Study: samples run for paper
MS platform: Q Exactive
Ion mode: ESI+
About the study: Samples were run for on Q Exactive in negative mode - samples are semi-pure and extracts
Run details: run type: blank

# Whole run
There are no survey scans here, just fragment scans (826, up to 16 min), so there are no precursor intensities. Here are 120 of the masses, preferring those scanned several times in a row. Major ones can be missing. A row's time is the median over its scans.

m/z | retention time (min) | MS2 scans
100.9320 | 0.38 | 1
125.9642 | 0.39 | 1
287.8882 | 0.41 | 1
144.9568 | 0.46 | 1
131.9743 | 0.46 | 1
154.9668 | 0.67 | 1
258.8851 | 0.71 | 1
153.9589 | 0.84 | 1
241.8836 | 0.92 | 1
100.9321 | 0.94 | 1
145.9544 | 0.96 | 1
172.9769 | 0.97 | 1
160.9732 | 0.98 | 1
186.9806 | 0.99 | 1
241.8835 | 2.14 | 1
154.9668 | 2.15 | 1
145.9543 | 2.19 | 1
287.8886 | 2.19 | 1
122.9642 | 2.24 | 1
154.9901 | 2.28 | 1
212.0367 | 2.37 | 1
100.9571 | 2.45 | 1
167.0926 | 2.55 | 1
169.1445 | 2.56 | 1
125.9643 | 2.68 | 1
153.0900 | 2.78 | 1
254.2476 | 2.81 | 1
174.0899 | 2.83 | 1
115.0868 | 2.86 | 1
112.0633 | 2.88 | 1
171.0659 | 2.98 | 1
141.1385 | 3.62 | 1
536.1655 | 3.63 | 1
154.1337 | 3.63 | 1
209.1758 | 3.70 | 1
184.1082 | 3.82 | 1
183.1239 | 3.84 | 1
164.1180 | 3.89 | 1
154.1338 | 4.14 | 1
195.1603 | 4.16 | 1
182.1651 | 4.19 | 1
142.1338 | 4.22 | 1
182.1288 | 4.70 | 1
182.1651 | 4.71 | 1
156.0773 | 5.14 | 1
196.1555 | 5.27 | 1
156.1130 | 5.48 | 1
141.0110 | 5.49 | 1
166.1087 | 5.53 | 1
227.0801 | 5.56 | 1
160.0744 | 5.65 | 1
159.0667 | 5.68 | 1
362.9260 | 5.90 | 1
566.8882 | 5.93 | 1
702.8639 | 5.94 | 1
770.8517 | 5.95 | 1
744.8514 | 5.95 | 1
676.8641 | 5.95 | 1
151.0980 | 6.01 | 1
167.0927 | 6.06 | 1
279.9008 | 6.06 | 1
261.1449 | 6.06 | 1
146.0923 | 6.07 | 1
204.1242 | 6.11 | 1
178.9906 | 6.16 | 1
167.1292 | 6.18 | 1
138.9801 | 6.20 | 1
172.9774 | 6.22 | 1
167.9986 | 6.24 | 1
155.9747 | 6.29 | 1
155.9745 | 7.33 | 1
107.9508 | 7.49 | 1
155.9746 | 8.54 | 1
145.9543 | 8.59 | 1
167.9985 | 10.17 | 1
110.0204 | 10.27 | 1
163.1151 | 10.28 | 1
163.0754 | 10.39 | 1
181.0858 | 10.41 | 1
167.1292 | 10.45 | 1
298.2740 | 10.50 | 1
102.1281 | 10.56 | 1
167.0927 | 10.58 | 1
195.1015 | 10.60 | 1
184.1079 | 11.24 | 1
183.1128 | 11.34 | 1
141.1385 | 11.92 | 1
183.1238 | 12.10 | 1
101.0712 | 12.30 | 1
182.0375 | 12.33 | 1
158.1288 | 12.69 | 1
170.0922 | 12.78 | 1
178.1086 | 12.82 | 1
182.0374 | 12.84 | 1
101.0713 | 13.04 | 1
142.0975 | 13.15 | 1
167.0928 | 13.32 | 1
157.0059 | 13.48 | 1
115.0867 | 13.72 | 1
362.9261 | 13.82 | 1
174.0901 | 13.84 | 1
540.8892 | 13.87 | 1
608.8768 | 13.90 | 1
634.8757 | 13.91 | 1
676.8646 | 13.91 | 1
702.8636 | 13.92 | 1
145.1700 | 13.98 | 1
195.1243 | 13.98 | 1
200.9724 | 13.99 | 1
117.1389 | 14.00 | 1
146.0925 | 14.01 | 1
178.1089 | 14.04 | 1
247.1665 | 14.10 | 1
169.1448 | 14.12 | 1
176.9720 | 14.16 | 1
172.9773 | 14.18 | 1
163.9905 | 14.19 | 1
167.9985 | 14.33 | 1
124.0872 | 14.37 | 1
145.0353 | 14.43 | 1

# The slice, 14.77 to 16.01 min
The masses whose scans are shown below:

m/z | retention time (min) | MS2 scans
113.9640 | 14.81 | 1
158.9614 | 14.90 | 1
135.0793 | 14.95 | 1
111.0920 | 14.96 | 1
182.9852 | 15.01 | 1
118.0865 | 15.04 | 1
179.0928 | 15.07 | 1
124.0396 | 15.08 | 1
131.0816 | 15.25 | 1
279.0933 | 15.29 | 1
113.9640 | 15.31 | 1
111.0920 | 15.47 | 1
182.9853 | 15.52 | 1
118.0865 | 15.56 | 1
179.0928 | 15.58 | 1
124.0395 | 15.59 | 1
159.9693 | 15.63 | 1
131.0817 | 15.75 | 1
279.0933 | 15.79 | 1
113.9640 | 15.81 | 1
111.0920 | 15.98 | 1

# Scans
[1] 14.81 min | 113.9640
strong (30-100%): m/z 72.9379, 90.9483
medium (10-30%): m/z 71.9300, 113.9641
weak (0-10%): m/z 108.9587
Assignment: Reads as inorganic or metal-containing ion. Estimated probability 0.80.

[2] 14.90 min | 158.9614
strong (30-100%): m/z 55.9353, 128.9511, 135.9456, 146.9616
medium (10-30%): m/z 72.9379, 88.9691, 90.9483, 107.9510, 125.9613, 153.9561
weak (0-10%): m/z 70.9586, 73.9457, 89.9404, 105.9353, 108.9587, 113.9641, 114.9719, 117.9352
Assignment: Reads as salt cluster ion. Estimated probability 0.80.

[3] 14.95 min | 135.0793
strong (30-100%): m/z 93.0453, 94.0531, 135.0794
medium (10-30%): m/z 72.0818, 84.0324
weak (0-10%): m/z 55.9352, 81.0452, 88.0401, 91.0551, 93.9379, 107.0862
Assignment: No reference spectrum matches. Formula: undetermined. Small ions: 72.0818 C4H10N+.

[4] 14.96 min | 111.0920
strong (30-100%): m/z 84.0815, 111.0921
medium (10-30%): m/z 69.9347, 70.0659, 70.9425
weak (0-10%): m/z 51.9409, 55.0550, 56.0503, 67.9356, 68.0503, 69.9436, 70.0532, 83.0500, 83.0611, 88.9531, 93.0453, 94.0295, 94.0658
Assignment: Ion formula C6H11N2+; adduct and structure open. Estimated probability 1.00.
Peaks: 111.0921 = C6H11N2+ (precursor); 94.0658 = C6H8N+ (loss of NH3); 84.0815 = C5H10N+ (loss of HCN); 83.0611 = C4H7N2+ (loss of C2H4); 70.0659 = C4H8N+ (loss of C2H3N); 68.0503 = C4H6N+ (loss of C2H5N); 56.0503 = C3H6N+ (loss of C3H5N); 55.0550 = C4H7+ (loss of C2H4N2)

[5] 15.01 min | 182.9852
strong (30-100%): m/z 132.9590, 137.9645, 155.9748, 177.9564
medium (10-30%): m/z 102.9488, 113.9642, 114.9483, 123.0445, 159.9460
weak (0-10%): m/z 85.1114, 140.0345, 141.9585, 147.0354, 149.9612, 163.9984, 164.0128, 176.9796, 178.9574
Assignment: Reads as inorganic or metal-containing ion. Estimated probability 0.80.

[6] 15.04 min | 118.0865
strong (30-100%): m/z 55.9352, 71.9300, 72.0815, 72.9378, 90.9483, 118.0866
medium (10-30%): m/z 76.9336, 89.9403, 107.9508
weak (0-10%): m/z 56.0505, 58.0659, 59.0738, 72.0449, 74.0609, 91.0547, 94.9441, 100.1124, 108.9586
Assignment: Tentative composition C5H12NO2+. Some main peaks are unassigned, so the spectrum may be mixed.

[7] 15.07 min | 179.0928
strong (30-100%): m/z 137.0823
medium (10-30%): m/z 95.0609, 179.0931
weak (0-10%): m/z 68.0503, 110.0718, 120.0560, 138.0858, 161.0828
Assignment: Likely formula C8H10N4O ([M+H]+, ion C8H11N4O+). Estimated probability 0.91.
Peaks: 179.0931 = C8H11N4O+ (precursor); 137.0823 = C6H9N4+ (loss of C2H2O); 120.0560 = C6H6N3+ (loss of C2H5NO); 95.0609 = C5H7N2+ (loss of C3H4N2O); 68.0503 = C4H6N+

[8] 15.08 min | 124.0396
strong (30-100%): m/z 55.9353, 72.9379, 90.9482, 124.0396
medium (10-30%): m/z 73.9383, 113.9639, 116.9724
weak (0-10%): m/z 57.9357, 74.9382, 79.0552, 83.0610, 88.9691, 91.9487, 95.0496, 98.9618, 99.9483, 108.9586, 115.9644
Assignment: Reads as inorganic or metal-containing ion. Estimated probability 0.80.

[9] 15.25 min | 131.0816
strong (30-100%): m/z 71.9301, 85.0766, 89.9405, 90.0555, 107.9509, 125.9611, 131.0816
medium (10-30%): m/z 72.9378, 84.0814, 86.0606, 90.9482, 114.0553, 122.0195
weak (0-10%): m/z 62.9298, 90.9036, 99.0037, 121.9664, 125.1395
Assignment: Tentative composition C5H11N2O2+. Some main peaks are unassigned, so the spectrum may be mixed.

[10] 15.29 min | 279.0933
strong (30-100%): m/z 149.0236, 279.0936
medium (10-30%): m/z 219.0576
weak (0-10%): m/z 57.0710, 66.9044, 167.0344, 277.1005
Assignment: Tentative composition C18H16OP+. A better scan would help confirm this.

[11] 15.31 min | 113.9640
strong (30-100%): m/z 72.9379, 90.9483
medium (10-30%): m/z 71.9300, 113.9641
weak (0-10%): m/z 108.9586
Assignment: Reads as inorganic or metal-containing ion. Estimated probability 0.80.

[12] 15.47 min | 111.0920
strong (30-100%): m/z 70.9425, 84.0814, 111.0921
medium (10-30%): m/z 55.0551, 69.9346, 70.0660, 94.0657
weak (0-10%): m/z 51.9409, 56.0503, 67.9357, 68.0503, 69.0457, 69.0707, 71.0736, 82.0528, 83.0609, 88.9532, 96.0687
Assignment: Ion formula C6H11N2+; adduct and structure open. Estimated probability 1.00.
Peaks: 111.0921 = C6H11N2+ (precursor); 94.0657 = C6H8N+ (loss of NH3); 84.0814 = C5H10N+ (loss of HCN); 83.0609 = C4H7N2+ (loss of C2H4); 70.0660 = C4H8N+ (loss of C2H3N); 69.0707 = C5H9+ (loss of CH2N2); 69.0457 = C3H5N2+ (loss of C3H6); 68.0503 = C4H6N+ (loss of C2H5N); 56.0503 = C3H6N+ (loss of C3H5N); 55.0551 = C4H7+ (loss of C2H4N2)

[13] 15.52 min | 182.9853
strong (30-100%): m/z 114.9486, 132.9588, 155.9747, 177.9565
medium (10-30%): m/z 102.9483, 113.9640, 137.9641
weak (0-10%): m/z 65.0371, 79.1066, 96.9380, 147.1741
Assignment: Reads as inorganic or metal-containing ion. Estimated probability 0.80.

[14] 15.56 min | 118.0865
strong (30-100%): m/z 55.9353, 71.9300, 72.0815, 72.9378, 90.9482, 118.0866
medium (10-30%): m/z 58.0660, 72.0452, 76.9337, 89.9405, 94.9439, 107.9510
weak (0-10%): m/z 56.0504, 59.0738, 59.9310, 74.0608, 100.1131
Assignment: Tentative composition C5H12NO2+. Some main peaks are unassigned, so the spectrum may be mixed.

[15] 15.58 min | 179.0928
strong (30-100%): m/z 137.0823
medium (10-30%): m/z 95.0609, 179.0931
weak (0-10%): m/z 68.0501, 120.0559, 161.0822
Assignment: Likely formula C8H10N4O ([M+H]+, ion C8H11N4O+). Estimated probability 0.91.
Peaks: 179.0931 = C8H11N4O+ (precursor); 137.0823 = C6H9N4+ (loss of C2H2O); 95.0609 = C5H7N2+ (loss of C3H4N2O); 68.0501 = C4H6N+

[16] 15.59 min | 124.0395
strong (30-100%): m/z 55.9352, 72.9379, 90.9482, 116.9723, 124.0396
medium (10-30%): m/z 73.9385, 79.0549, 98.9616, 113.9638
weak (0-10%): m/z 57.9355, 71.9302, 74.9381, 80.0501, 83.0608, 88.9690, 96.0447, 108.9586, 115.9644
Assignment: Reads as inorganic or metal-containing ion. Estimated probability 0.80.

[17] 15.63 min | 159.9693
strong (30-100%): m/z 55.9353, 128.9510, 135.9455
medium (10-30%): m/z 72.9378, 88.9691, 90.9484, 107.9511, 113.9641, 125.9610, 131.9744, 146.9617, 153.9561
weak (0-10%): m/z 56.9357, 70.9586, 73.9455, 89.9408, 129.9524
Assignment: Reads as inorganic or metal-containing ion. Estimated probability 0.80.

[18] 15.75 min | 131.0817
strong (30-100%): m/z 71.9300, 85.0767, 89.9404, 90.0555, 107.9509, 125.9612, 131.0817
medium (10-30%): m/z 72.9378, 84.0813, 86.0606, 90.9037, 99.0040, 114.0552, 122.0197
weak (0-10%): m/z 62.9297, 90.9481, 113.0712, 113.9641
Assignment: Tentative composition C5H11N2O2+.

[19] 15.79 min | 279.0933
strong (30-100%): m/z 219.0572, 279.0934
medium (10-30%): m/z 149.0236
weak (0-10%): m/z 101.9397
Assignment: Tentative composition C18H16OP+. A better scan would help confirm this.

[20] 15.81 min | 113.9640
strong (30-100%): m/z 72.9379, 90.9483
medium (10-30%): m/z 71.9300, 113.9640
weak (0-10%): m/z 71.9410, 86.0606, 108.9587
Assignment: Reads as inorganic or metal-containing ion. Estimated probability 0.80.

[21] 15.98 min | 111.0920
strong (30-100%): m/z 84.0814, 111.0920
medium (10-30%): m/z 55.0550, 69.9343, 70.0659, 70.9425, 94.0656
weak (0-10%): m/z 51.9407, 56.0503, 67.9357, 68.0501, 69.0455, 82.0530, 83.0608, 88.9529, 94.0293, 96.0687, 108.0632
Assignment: Ion formula C6H11N2+; adduct and structure open. Estimated probability 1.00.
Peaks: 111.0920 = C6H11N2+ (precursor); 94.0656 = C6H8N+ (loss of NH3); 84.0814 = C5H10N+ (loss of HCN); 83.0608 = C4H7N2+ (loss of C2H4); 70.0659 = C4H8N+ (loss of C2H3N); 69.0455 = C3H5N2+ (loss of C3H6); 68.0501 = C4H6N+ (loss of C2H5N); 56.0503 = C3H6N+ (loss of C3H5N); 55.0550 = C4H7+ (loss of C2H4N2)

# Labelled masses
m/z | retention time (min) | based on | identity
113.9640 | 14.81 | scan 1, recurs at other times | probably an inorganic or metal-containing ion (perhaps background, or a peak's tail)
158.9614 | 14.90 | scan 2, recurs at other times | probably a salt cluster ion (perhaps background, or a peak's tail)
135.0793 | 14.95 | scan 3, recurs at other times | unassigned (perhaps background, or a peak's tail)
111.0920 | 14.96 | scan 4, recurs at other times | C6H11N2+ (perhaps background, or a peak's tail)
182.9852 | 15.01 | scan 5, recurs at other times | probably an inorganic or metal-containing ion (perhaps background, or a peak's tail)
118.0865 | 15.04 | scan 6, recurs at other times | tentatively C5H12NO2+ (the spectrum may be mixed) (perhaps background, or a peak's tail)
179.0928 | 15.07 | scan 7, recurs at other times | probably C8H10N4O [M+H]+ (perhaps background, or a peak's tail)
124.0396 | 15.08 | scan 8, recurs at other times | probably an inorganic or metal-containing ion (perhaps background, or a peak's tail)
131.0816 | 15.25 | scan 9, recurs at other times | tentatively C5H11N2O2+ (the spectrum may be mixed) (perhaps background, or a peak's tail)
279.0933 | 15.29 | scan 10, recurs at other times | tentatively C18H16OP+ (perhaps background, or a peak's tail)
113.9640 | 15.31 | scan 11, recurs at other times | probably an inorganic or metal-containing ion (perhaps background, or a peak's tail)
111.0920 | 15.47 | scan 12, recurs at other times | C6H11N2+ (perhaps background, or a peak's tail)
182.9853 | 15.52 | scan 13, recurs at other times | probably an inorganic or metal-containing ion (perhaps background, or a peak's tail)
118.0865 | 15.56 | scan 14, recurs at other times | tentatively C5H12NO2+ (the spectrum may be mixed) (perhaps background, or a peak's tail)
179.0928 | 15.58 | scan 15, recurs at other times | probably C8H10N4O [M+H]+ (perhaps background, or a peak's tail)
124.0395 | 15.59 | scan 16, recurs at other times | probably an inorganic or metal-containing ion (perhaps background, or a peak's tail)
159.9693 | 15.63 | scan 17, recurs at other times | probably an inorganic or metal-containing ion (perhaps background, or a peak's tail)
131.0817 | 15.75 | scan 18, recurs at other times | tentatively C5H11N2O2+ (perhaps background, or a peak's tail)
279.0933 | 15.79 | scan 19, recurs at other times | tentatively C18H16OP+ (perhaps background, or a peak's tail)
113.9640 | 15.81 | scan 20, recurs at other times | probably an inorganic or metal-containing ion (perhaps background, or a peak's tail)
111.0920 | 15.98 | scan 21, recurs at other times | C6H11N2+ (perhaps background, or a peak's tail)